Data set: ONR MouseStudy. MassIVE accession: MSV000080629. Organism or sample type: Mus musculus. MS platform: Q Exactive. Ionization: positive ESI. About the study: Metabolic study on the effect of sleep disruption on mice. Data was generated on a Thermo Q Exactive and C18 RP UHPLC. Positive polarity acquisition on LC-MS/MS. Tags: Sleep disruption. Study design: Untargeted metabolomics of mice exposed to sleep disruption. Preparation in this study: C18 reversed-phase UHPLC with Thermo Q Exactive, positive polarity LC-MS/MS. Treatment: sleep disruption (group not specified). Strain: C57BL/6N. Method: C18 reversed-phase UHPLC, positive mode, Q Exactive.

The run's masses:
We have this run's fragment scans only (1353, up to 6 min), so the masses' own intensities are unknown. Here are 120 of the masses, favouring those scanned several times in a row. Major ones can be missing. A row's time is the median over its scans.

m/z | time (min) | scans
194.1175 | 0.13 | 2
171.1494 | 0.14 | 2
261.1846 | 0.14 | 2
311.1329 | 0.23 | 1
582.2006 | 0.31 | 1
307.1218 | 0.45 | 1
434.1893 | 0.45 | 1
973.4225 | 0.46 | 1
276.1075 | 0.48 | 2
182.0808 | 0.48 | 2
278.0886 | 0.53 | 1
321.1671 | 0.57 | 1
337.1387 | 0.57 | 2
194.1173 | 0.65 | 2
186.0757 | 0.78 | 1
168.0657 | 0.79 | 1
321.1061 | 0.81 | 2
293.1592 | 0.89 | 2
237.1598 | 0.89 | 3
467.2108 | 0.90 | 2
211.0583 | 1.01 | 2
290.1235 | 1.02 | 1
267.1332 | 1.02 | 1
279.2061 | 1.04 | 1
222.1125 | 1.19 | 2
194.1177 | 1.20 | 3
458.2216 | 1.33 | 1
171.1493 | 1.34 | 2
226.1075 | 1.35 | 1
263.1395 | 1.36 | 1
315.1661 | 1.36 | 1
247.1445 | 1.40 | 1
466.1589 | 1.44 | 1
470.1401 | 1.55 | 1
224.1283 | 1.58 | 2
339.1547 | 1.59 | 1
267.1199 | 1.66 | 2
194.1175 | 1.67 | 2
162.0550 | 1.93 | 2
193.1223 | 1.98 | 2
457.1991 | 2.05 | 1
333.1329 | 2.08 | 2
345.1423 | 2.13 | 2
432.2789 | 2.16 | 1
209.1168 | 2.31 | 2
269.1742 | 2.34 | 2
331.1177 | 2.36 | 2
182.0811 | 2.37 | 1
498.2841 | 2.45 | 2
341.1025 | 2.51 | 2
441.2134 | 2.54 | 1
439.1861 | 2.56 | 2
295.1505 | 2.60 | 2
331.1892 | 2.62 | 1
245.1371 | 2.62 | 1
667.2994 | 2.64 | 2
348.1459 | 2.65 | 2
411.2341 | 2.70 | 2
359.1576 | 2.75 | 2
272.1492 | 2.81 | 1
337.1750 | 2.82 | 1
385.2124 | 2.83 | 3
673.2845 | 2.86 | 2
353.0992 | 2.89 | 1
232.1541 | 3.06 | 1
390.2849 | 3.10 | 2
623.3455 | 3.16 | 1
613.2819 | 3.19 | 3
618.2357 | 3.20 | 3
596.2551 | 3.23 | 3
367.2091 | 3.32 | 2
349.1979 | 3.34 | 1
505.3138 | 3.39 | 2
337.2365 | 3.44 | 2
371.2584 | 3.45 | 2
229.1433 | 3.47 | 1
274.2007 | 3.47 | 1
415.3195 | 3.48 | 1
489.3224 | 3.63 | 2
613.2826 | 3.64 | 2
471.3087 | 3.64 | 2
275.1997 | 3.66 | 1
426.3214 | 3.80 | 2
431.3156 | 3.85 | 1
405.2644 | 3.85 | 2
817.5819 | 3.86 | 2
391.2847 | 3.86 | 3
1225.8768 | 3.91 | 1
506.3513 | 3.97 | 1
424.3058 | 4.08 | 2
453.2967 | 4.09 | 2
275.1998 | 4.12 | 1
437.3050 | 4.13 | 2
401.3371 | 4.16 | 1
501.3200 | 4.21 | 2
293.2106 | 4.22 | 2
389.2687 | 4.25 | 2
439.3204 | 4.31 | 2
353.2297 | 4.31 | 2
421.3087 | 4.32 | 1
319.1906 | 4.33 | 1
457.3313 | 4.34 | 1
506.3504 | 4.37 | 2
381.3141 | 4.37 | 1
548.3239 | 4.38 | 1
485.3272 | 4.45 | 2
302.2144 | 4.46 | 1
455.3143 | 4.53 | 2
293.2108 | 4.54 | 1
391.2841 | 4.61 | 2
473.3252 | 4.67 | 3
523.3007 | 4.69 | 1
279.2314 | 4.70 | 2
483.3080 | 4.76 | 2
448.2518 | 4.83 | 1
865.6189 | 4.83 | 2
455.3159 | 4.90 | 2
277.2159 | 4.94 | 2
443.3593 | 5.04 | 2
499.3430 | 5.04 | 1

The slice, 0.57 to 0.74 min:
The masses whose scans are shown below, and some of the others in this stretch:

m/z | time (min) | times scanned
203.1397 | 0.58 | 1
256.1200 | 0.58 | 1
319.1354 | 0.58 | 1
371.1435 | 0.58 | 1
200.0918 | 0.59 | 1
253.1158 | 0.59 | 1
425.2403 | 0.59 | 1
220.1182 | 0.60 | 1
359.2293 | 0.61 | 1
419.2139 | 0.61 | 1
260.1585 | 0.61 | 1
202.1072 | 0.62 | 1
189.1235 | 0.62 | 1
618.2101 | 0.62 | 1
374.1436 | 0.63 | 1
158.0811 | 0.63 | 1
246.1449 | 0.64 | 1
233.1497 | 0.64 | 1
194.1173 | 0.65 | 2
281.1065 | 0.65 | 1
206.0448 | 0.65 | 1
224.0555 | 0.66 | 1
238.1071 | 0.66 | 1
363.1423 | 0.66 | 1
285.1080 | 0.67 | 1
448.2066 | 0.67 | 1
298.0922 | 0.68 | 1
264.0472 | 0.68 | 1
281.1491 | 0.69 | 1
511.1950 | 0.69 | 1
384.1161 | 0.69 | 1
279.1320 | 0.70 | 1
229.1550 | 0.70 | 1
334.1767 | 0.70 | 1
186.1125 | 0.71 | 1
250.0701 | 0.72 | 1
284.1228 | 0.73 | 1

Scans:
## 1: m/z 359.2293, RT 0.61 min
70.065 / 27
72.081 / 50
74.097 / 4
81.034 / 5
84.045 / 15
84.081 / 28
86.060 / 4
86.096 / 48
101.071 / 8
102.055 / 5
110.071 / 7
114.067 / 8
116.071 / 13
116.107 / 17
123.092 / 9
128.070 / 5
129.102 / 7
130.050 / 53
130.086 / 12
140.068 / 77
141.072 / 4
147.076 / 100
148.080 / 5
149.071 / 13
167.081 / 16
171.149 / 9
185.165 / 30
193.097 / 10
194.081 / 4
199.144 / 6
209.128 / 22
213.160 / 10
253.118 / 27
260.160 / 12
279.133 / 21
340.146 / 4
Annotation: C16H31N4O5+; most likely C16H30N4O5 as [M+H]+. No structure assigned.
Annotated peaks: 260.160 C11H22N3O4+ loss of C5H9NO | 213.160 C11H21N2O2+ loss of C5H10N2O3 | 209.128 C11H17N2O2+ loss of C5H14N2O3 | 199.144 C10H19N2O2+ loss of C6H12N2O3 | 194.081 C10H12NO3+ | 193.097 C10H13N2O2+ | 185.165 C10H21N2O+ loss of C6H10N2O4 | 171.149 C9H19N2O+ loss of C7H12N2O4 | 167.081 C8H11N2O2+ loss of C8H20N2O3 | 149.071 C8H9N2O+ | 147.076 C5H11N2O3+ | 140.068 C5H8N4O+• | 130.086 C6H12NO2+ | 130.050 C5H8NO3+ | 129.102 C6H13N2O+ | 128.070 C6H10NO2+ | 123.092 C7H11N2+ | 116.107 C6H14NO+ | 116.071 C5H10NO2+ | 114.067 C4H8N3O+ | 110.071 C5H8N3+ | 102.055 C4H8NO2+ | 101.071 C4H9N2O+ | 86.096 C5H12N+ | 86.060 C4H8NO+ | 84.081 C5H10N+ | 84.045 C4H6NO+ | 81.034 C5H5O+ | 74.097 C4H12N+ | 72.081 C4H10N+ | 70.065 C4H8N+

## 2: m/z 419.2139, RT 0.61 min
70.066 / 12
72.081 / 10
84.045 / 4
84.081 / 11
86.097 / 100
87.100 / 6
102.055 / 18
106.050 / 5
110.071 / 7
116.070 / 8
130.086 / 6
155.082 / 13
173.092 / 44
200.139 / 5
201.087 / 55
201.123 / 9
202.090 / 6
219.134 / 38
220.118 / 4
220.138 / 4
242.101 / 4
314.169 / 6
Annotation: C17H31N4O8+; most likely C17H30N4O8 as [M+H]+. No structure assigned. Class: Polypeptides.
Annotated peaks: 314.169 C14H24N3O5+ loss of C3H7NO3 | 220.118 C9H18NO5+ loss of C8H13N3O3 | 219.134 C9H19N2O4+ | 201.123 C9H17N2O3+ | 201.087 C8H13N2O4+ | 200.139 C9H18N3O2+ | 173.092 C7H13N2O3+ | 155.082 C7H11N2O2+ | 130.086 C6H12NO2+ | 116.070 C5H10NO2+ | 110.071 C5H8N3+ | 106.050 C3H8NO3+ | 102.055 C4H8NO2+ | 86.097 C5H12N+ | 84.081 C5H10N+ | 84.045 C4H6NO+ | 72.081 C4H10N+ | 70.066 C4H8N+

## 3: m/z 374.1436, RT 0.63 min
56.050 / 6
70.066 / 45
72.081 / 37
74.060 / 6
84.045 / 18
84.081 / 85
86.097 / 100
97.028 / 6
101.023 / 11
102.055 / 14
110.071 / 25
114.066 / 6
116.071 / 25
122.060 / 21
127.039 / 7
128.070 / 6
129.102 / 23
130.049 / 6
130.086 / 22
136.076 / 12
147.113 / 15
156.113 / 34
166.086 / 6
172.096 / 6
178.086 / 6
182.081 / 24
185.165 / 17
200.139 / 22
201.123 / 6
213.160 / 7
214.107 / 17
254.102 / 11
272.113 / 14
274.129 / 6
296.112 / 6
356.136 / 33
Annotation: Best ion formula, uncertain: C16H24NO9+. Another ion of the same compound would help confirm this.
Annotated peaks: 356.136 C16H22NO8+ loss of H2O | 296.112 C14H18NO6+ loss of C2H6O3 | 274.129 C12H20NO6+ loss of C4H4O3 | 272.113 C12H18NO6+ loss of C4H6O3 | 254.102 C12H16NO5+ loss of C4H8O4 | 214.107 C10H16NO4+ loss of C6H8O5 | 182.081 C9H12NO3+ loss of C7H12O6 | 178.086 C10H12NO2+ loss of C6H12O7 | 172.096 C8H14NO3+ | 166.086 C9H12NO2+ | 136.076 C8H10NO+ | 130.086 C6H12NO2+ | 130.049 C5H8NO3+ | 128.070 C6H10NO2+ | 127.039 C6H7O3+ | 122.060 C7H8NO+ | 116.071 C5H10NO2+ | 102.055 C4H8NO2+ | 101.023 C4H5O3+ | 97.028 C5H5O2+ | 86.097 C5H12N+ | 84.081 C5H10N+ | 84.045 C4H6NO+ | 74.060 C3H8NO+ | 72.081 C4H10N+ | 70.066 C4H8N+ | 56.050 C3H6N+

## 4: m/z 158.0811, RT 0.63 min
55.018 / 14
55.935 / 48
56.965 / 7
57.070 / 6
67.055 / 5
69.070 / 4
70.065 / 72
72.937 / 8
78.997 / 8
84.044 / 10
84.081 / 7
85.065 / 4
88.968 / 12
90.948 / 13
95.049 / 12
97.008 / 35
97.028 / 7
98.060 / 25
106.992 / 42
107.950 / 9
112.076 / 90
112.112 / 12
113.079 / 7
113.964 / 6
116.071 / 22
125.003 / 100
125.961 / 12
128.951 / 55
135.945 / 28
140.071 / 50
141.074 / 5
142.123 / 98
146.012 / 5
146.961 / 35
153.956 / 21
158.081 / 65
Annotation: Ion formula C7H12NO3+; adduct and structure open. Some main peaks are unassigned, so the spectrum may be mixed.

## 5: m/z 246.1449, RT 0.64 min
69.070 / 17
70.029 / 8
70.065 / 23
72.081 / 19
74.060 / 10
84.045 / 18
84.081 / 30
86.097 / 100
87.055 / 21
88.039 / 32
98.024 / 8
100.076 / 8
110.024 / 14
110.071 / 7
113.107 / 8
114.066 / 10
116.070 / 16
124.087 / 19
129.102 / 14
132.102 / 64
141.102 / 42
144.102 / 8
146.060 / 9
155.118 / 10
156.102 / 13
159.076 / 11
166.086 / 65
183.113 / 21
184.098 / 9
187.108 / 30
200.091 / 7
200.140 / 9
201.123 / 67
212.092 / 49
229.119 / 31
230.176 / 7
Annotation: C10H20N3O4+; most likely C10H19N3O4 as [M+H]+. No structure assigned. Class: Carboxylic acids and derivatives.
Candidates for C10H19N3O4 [M+H]+, with the chance of each: Asn-Leu, CC(C)CC(NC(=O)C(N)CC(N)=O)C(=O)O: 0.12 | Asparaginyl-Isoleucine, CCC(C)C(NC(=O)C(N)CC(N)=O)C(=O)O: 0.04 | not listed: 0.84
Annotated peaks: 229.119 C10H17N2O4+ loss of NH3 | 201.123 C9H17N2O3+ loss of CH3NO | 200.140 C9H18N3O2+ loss of CH2O2 | 200.091 C9H14NO4+ loss of CH6N2 | 187.108 C8H15N2O3+ loss of C2H5NO | 184.098 C9H14NO3+ loss of CH6N2O | 183.113 C9H15N2O2+ loss of CH5NO2 | 166.086 C9H12NO2+ | 159.076 C6H11N2O3+ loss of C4H9NO | 156.102 C8H14NO2+ loss of C2H6N2O2 | 155.118 C8H15N2O+ loss of C2H5NO3 | 146.060 C9H8NO+ | 144.102 C7H14NO2+ loss of C3H6N2O2 | 141.102 C7H13N2O+ loss of C3H7NO3 | 132.102 C6H14NO2+ loss of C4H6N2O2 | 129.102 C6H13N2O+ loss of C4H7NO3 | 124.087 C6H10N3+ loss of C4H10O4 | 116.070 C5H10NO2+ loss of C5H10N2O2 | 114.066 C4H8N3O+ loss of C6H12O3 | 113.107 C6H13N2+ loss of C4H7NO4 | 110.071 C5H8N3+ loss of C5H12O4 | 110.024 C5H4NO2+ | 100.076 C5H10NO+ loss of C5H10N2O3 | 98.024 C4H4NO2+ loss of C6H16N2O2 | 88.039 C3H6NO2+ loss of C7H14N2O2 | 87.055 C3H7N2O+ loss of C7H13NO3 | 86.097 C5H12N+ loss of C5H8N2O4 | 84.081 C5H10N+ loss of C5H10N2O4 | 84.045 C4H6NO+ loss of C6H14N2O3 | 74.060 C3H8NO+ loss of C7H12N2O3 | 72.081 C4H10N+ loss of C6H10N2O4 | 70.065 C4H8N+ loss of C6H12N2O4 | 70.029 C3H4NO+ loss of C7H16N2O3 | 69.070 C5H9+ loss of C5H11N3O4

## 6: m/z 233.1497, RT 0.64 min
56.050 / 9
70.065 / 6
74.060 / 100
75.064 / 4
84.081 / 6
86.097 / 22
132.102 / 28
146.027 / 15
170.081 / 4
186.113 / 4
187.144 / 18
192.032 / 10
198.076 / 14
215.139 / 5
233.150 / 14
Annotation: C10H21N2O4+; most likely C10H20N2O4 as [M+H]+. No structure assigned. Class: Carboxylic acids and derivatives.
Annotated peaks: 233.150 C10H21N2O4+ precursor | 215.139 C10H19N2O3+ loss of H2O | 187.144 C9H19N2O2+ loss of CH2O2 | 186.113 C9H16NO3+ loss of CH5NO | 170.081 C8H12NO3+ | 132.102 C6H14NO2+ loss of C4H7NO2 | 86.097 C5H12N+ loss of C5H9NO4 | 84.081 C5H10N+ loss of C5H11NO4 | 74.060 C3H8NO+ loss of C7H13NO3 | 70.065 C4H8N+ loss of C6H13NO4 | 56.050 C3H6N+ loss of C7H15NO4

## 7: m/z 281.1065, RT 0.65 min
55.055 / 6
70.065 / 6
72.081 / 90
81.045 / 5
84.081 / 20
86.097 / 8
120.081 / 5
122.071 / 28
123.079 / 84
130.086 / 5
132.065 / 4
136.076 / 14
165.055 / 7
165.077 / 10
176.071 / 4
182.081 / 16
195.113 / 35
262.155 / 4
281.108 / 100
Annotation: [M+H]+ of C12H16N4O2S; best candidate, uncertain: Cc1ncc(Cn2c(C)c(CCO)sc2=O)c(N)n1. This scan alone may not settle the call.
Candidates for C12H16N4O2S [M+H]+, with the chance of each: Cc1ncc(Cn2c(C)c(CCO)sc2=O)c(N)n1: 0.60 | not listed: 0.40
Annotated peaks: 281.108 C12H17N4O2S+ precursor | 195.113 C10H15N2O2+ loss of C2H2N2S | 176.071 C10H10NO2+ loss of C2H7N3S | 165.077 C7H9N4O+ loss of C5H8OS | 136.076 C8H10NO+ loss of C4H7N3OS | 130.086 C6H12NO2+ loss of C6H5N3S | 123.079 C6H9N3+• | 122.071 C6H8N3+ loss of C6H9NO2S | 120.081 C8H10N+ loss of C4H7N3O2S | 86.097 C5H12N+ loss of C7H5N3O2S | 84.081 C5H10N+ loss of C7H7N3O2S | 81.045 C4H5N2+ | 72.081 C4H10N+ | 70.065 C4H8N+ | 55.055 C4H7+

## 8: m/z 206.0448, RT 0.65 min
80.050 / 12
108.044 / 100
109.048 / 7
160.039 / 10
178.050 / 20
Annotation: Ion formula C10H8NO4+; adduct and structure open.
Annotated peaks: 178.050 C9H8NO3+ loss of CO | 160.039 C9H6NO2+ loss of CH2O2 | 108.044 C6H6NO+ loss of C4H2O3

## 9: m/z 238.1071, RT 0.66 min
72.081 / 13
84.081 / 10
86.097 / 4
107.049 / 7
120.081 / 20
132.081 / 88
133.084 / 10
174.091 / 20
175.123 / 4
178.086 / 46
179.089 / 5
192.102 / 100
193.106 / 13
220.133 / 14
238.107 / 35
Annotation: C12H16NO4+; most likely C12H15NO4 as [M+H]+. No structure assigned. Class: Carboxylic acids and derivatives.
Candidates for C12H15NO4 [M+H]+, with the chance of each: 2-[(2-methoxyacetyl)amino]-3-phenylpropanoic acid, COCC(=O)NC(Cc1ccccc1)C(=O)O: 0.10 | 2-(2-carboxyethylamino)-3-phenylpropanoic acid, O=C(O)CCNC(Cc1ccccc1)C(=O)O (in silico): 0.05 | not listed: 0.85
Annotated peaks: 238.107 C12H16NO4+ precursor | 192.102 C11H14NO2+ loss of CH2O2 | 178.086 C10H12NO2+ loss of C2H4O2 | 174.091 C11H12NO+ loss of CH2O2 + H2O | 132.081 C9H10N+ loss of C3H6O4 | 120.081 C8H10N+ loss of C4H6O4 | 107.049 C7H7O+ loss of C5H9NO3 | 86.097 C5H12N+ loss of C7H4O4 | 84.081 C5H10N+ loss of C7H6O4 | 72.081 C4H10N+ loss of C8H6O4

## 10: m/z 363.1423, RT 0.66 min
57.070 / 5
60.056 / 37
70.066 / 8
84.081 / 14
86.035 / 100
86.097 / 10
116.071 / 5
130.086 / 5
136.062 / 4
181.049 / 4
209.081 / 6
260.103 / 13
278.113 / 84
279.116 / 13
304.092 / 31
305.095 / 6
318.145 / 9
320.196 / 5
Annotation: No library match. No confident formula. Fragments with one fitting formula: 86.097 C5H12N+, 84.081 C5H10N+, 70.066 C4H8N+.

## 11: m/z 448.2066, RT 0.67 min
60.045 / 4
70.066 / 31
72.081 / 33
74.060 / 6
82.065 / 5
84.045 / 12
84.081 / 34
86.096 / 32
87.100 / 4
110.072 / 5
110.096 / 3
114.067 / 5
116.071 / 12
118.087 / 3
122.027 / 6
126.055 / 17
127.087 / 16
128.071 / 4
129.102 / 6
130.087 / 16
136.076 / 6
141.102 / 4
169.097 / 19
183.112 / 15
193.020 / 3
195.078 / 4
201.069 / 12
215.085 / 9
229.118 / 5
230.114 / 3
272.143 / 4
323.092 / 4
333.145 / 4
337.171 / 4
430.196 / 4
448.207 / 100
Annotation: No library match. Tentative formulas, best first: C22H30N3O7+ 0.66. Top candidate: [M+H]+ of C22H29N3O7. Assuming C22H30N3O7+: fragments: 430.196 C22H28N3O6+, 333.145 C17H21N2O5+, 323.092 C19H15O5+, 272.143 C20H18N+, 230.114 C9H16N3O4+, 229.118 C10H17N2O4+, 215.085 C17H11+, 201.069 C16H9+, 183.112 C9H15N2O2+, 169.097 C8H13N2O2+, 141.102 C7H13N2O+, 136.076 C8H10NO+, 130.087 C6H12NO2+, 129.102 C6H13N2O+, 128.071 C6H10NO2+, 127.087 C6H11N2O+, 126.055 C6H8NO2+, 118.087 C5H12NO2+, 116.071 C5H10NO2+, 114.067 C4H8N3O+, 110.096 C7H12N+, 110.072 C5H8N3+, 86.096 C5H12N+, 84.081 C5H10N+, 84.045 C4H6NO+, 82.065 C5H8N+, 74.060 C3H8NO+, 72.081 C4H10N+, 70.066 C4H8N+, 60.045 C2H6NO+. Neutral losses: H2O to 430.196.

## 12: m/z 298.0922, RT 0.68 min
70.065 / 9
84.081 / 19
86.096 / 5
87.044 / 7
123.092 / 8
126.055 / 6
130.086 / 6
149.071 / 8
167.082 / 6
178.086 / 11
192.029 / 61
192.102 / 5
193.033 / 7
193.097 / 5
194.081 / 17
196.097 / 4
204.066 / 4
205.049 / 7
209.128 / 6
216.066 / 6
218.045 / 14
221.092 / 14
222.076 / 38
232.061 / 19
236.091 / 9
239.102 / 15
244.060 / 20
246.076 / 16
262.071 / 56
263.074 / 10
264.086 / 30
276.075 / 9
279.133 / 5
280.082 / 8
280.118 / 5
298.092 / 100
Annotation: Best ion formula, uncertain: C13H16NO7+.
Annotated peaks: 298.092 C13H16NO7+ precursor | 280.082 C13H14NO6+ loss of H2O | 262.071 C13H12NO5+ loss of 2 H2O | 244.060 C13H10NO4+ loss of 3 H2O | 236.091 C12H14NO4+ loss of CH2O3 | 232.061 C12H10NO4+ | 222.076 C11H12NO4+ loss of C2H4O3 | 218.045 C11H8NO4+ | 216.066 C12H10NO3+ | 205.049 C11H9O4+ loss of C2H7NO3 | 204.066 C11H10NO3+ loss of C2H6O4 | 196.097 C10H14NO3+ loss of C3H2O4 | 194.081 C10H12NO3+ loss of C3H4O4 | 192.102 C11H14NO2+ loss of C2H2O5 | 192.029 C9H6NO4+ loss of C4H10O3 | 178.086 C10H12NO2+ loss of C3H4O5 | 130.086 C6H12NO2+ loss of C7H4O5 | 126.055 C6H8NO2+ loss of C7H8O5 | 87.044 C4H7O2+ | 86.096 C5H12N+ | 84.081 C5H10N+ | 70.065 C4H8N+

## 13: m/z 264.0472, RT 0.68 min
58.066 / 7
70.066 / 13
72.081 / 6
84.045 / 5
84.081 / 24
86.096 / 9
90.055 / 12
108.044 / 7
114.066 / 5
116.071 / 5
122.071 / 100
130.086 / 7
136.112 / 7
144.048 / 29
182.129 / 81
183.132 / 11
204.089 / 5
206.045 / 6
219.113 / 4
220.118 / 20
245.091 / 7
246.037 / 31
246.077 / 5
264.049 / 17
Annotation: Best ion formula, uncertain: C10H11NNaO6+.

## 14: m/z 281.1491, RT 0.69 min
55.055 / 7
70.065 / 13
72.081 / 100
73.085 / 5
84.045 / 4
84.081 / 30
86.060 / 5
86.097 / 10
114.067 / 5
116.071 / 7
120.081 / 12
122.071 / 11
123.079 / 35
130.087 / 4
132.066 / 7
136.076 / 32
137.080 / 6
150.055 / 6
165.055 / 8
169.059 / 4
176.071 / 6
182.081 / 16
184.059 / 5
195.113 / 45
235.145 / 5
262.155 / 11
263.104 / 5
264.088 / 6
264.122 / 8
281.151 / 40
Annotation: Likely Val-Tyr, CC(C)C(N)C(=O)NC(Cc1ccc(O)cc1)C(=O)O or a close isomer (C14H20N2O4, [M+H]+). Class: Carboxylic acids and derivatives.
Annotated peaks: 281.151 C14H21N2O4+ precursor | 264.122 C14H18NO4+ loss of NH3 | 235.145 C13H19N2O2+ loss of CH2O2 | 195.113 C10H15N2O2+ loss of C4H6O2 | 184.059 C8H10NO4+ loss of C6H11N | 182.081 C9H12NO3+ loss of C5H9NO | 176.071 C10H10NO2+ loss of C4H11NO2 | 165.055 C9H9O3+ loss of C5H12N2O | 150.055 C8H8NO2+ loss of C6H13NO2 | 136.076 C8H10NO+ loss of C6H11NO3 | 132.066 C5H10NO3+ loss of C9H11NO | 130.087 C6H12NO2+ loss of C8H9NO2 | 120.081 C8H10N+ loss of C6H11NO4 | 116.071 C5H10NO2+ loss of C9H11NO2 | 86.097 C5H12N+ loss of C9H9NO4 | 86.060 C4H8NO+ loss of C10H13NO3 | 84.081 C5H10N+ loss of C9H11NO4 | 84.045 C4H6NO+ loss of C10H15NO3 | 72.081 C4H10N+ | 70.065 C4H8N+ | 55.055 C4H7+

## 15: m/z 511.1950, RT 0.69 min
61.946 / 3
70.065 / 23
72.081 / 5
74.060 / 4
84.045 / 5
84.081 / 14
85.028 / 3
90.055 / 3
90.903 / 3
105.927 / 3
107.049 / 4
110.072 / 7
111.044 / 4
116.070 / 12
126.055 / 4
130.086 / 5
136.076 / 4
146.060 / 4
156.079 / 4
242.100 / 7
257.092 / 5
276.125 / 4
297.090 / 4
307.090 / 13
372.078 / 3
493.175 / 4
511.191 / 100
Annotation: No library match. No confident formula. Fragments with one fitting formula: 116.070 C5H10NO2+, 90.055 C3H8NO2+, 85.028 C4H5O2+, 84.081 C5H10N+, 84.045 C4H6NO+, 74.060 C3H8NO+, 72.081 C4H10N+, 70.065 C4H8N+.

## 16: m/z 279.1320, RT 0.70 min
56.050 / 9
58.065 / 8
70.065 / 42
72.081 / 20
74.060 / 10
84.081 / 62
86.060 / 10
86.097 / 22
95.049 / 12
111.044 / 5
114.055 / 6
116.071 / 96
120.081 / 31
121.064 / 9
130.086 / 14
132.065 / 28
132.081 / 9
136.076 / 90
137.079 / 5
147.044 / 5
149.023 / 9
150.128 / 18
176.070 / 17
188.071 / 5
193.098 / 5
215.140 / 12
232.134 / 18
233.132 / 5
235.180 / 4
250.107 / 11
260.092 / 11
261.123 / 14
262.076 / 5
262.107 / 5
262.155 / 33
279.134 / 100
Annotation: Best ion formula, uncertain: C14H19N2O4+. This scan alone may not settle the call.
Candidates for C14H18N2O4 [M+H]+, with the chance of each: NC(Cc1ccccc1)C(=O)N1CC(O)CC1C(=O)O: 0.21 | not listed: 0.79
Annotated peaks: 279.134 C14H19N2O4+ precursor | 262.107 C14H16NO4+ loss of NH3 | 261.123 C14H17N2O3+ loss of H2O | 250.107 C13H16NO4+ loss of CH3N | 193.098 C10H13N2O2+ loss of C4H6O2 | 188.071 C11H10NO2+ loss of C3H9NO2 | 176.070 C10H10NO2+ loss of C4H9NO2 | 150.128 C10H16N+ loss of C4H3NO4 | 149.023 C8H5O3+ loss of C6H14N2O | 147.044 C9H7O2+ loss of C5H12N2O2 | 136.076 C8H10NO+ loss of C6H9NO3 | 132.081 C9H10N+ loss of C5H9NO4 | 132.065 C5H10NO3+ loss of C9H9NO | 130.086 C6H12NO2+ loss of C8H7NO2 | 121.064 C8H9O+ loss of C6H10N2O3 | 120.081 C8H10N+ loss of C6H9NO4 | 116.071 C5H10NO2+ loss of C9H9NO2 | 114.055 C5H8NO2+ loss of C9H11NO2 | 111.044 C6H7O2+ loss of C8H12N2O2 | 95.049 C6H7O+ loss of C8H12N2O3 | 86.097 C5H12N+ loss of C9H7NO4 | 86.060 C4H8NO+ loss of C10H11NO3 | 84.081 C5H10N+ loss of C9H9NO4 | 74.060 C3H8NO+ | 72.081 C4H10N+ | 70.065 C4H8N+ | 58.065 C3H8N+ | 56.050 C3H6N+

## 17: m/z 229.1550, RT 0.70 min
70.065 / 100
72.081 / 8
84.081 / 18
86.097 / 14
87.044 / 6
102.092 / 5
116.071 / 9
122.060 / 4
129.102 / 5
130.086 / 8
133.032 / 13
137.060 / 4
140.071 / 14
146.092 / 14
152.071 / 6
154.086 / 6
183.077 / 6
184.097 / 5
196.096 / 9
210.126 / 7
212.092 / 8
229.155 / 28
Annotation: C11H21N2O3+; most likely C11H20N2O3 as [M+H]+. No structure assigned.
Annotated peaks: 229.155 C11H21N2O3+ precursor | 184.097 C9H14NO3+ loss of C2H7N | 154.086 C8H12NO2+ loss of C3H9NO | 152.071 C8H10NO2+ | 140.071 C7H10NO2+ loss of C4H11NO | 137.060 C8H9O2+ | 130.086 C6H12NO2+ loss of C5H9NO | 129.102 C6H13N2O+ loss of C5H8O2 | 122.060 C7H8NO+ | 116.071 C5H10NO2+ loss of C6H11NO | 102.092 C5H12NO+ loss of C6H9NO2 | 87.044 C4H7O2+ loss of C7H14N2O | 86.097 C5H12N+ loss of C6H9NO3 | 84.081 C5H10N+ loss of C6H11NO3 | 72.081 C4H10N+ loss of C7H11NO3 | 70.065 C4H8N+ loss of C7H13NO3

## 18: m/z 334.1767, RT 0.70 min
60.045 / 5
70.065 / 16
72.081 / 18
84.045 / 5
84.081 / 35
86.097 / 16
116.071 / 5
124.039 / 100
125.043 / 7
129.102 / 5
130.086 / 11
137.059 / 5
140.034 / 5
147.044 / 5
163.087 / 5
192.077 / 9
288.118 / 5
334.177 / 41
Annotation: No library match. Tentative formulas, best first: C15H29NO5P+ 0.25; C17H24N3O4+ 0.14. Fragments with one fitting formula: 86.097 C5H12N+, 84.081 C5H10N+, 84.045 C4H6NO+, 72.081 C4H10N+, 70.065 C4H8N+, 60.045 C2H6NO+.

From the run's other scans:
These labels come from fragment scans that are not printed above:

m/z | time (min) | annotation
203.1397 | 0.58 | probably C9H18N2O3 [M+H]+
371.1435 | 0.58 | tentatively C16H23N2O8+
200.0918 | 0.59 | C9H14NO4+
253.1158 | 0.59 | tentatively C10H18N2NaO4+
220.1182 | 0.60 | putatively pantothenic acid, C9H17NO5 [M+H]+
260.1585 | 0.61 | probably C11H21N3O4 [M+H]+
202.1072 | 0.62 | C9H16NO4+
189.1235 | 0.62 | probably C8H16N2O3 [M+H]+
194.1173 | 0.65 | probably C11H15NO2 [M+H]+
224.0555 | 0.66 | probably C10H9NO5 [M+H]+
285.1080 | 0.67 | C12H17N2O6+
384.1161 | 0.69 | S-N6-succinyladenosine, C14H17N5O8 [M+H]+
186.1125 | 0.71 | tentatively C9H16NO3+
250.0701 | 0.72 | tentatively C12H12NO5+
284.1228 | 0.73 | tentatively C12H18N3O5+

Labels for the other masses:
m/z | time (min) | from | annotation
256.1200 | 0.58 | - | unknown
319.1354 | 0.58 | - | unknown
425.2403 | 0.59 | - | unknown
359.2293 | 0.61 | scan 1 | probably C16H30N4O5 [M+H]+
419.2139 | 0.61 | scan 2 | probably C17H30N4O8 [M+H]+
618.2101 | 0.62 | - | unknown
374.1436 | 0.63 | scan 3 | tentatively C16H24NO9+
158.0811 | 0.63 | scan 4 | probably C7H12NO3+ (the spectrum may be mixed)
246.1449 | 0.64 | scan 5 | probably C10H19N3O4 [M+H]+
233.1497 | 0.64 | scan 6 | probably C10H20N2O4 [M+H]+
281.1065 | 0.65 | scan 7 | tentatively Cc1ncc(Cn2c(C)c(CCO)sc2=O)c(N)n1, C12H16N4O2S [M+H]+
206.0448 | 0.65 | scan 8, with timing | probably [M+H-H2O]+ of the molecule that gives 224.0555 (C10H9NO5)
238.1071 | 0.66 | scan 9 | probably C12H15NO4 [M+H]+
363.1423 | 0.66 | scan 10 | unknown
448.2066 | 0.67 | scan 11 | unknown
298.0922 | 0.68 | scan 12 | tentatively C13H16NO7+
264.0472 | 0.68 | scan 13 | tentatively C10H11NNaO6+
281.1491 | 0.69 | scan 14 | likely Val-Tyr or an isomer, C14H20N2O4 [M+H]+
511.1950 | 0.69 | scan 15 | unknown
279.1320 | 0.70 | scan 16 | tentatively C14H19N2O4+
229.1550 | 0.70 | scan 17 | probably C11H20N2O3 [M+H]+
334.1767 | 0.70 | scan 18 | unknown

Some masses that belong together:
- At 0.66 min, 2 masses probably come from one molecule, C10H9NO5: 224.0555 [M+H]+ and 206.0448 [M+H-H2O]+.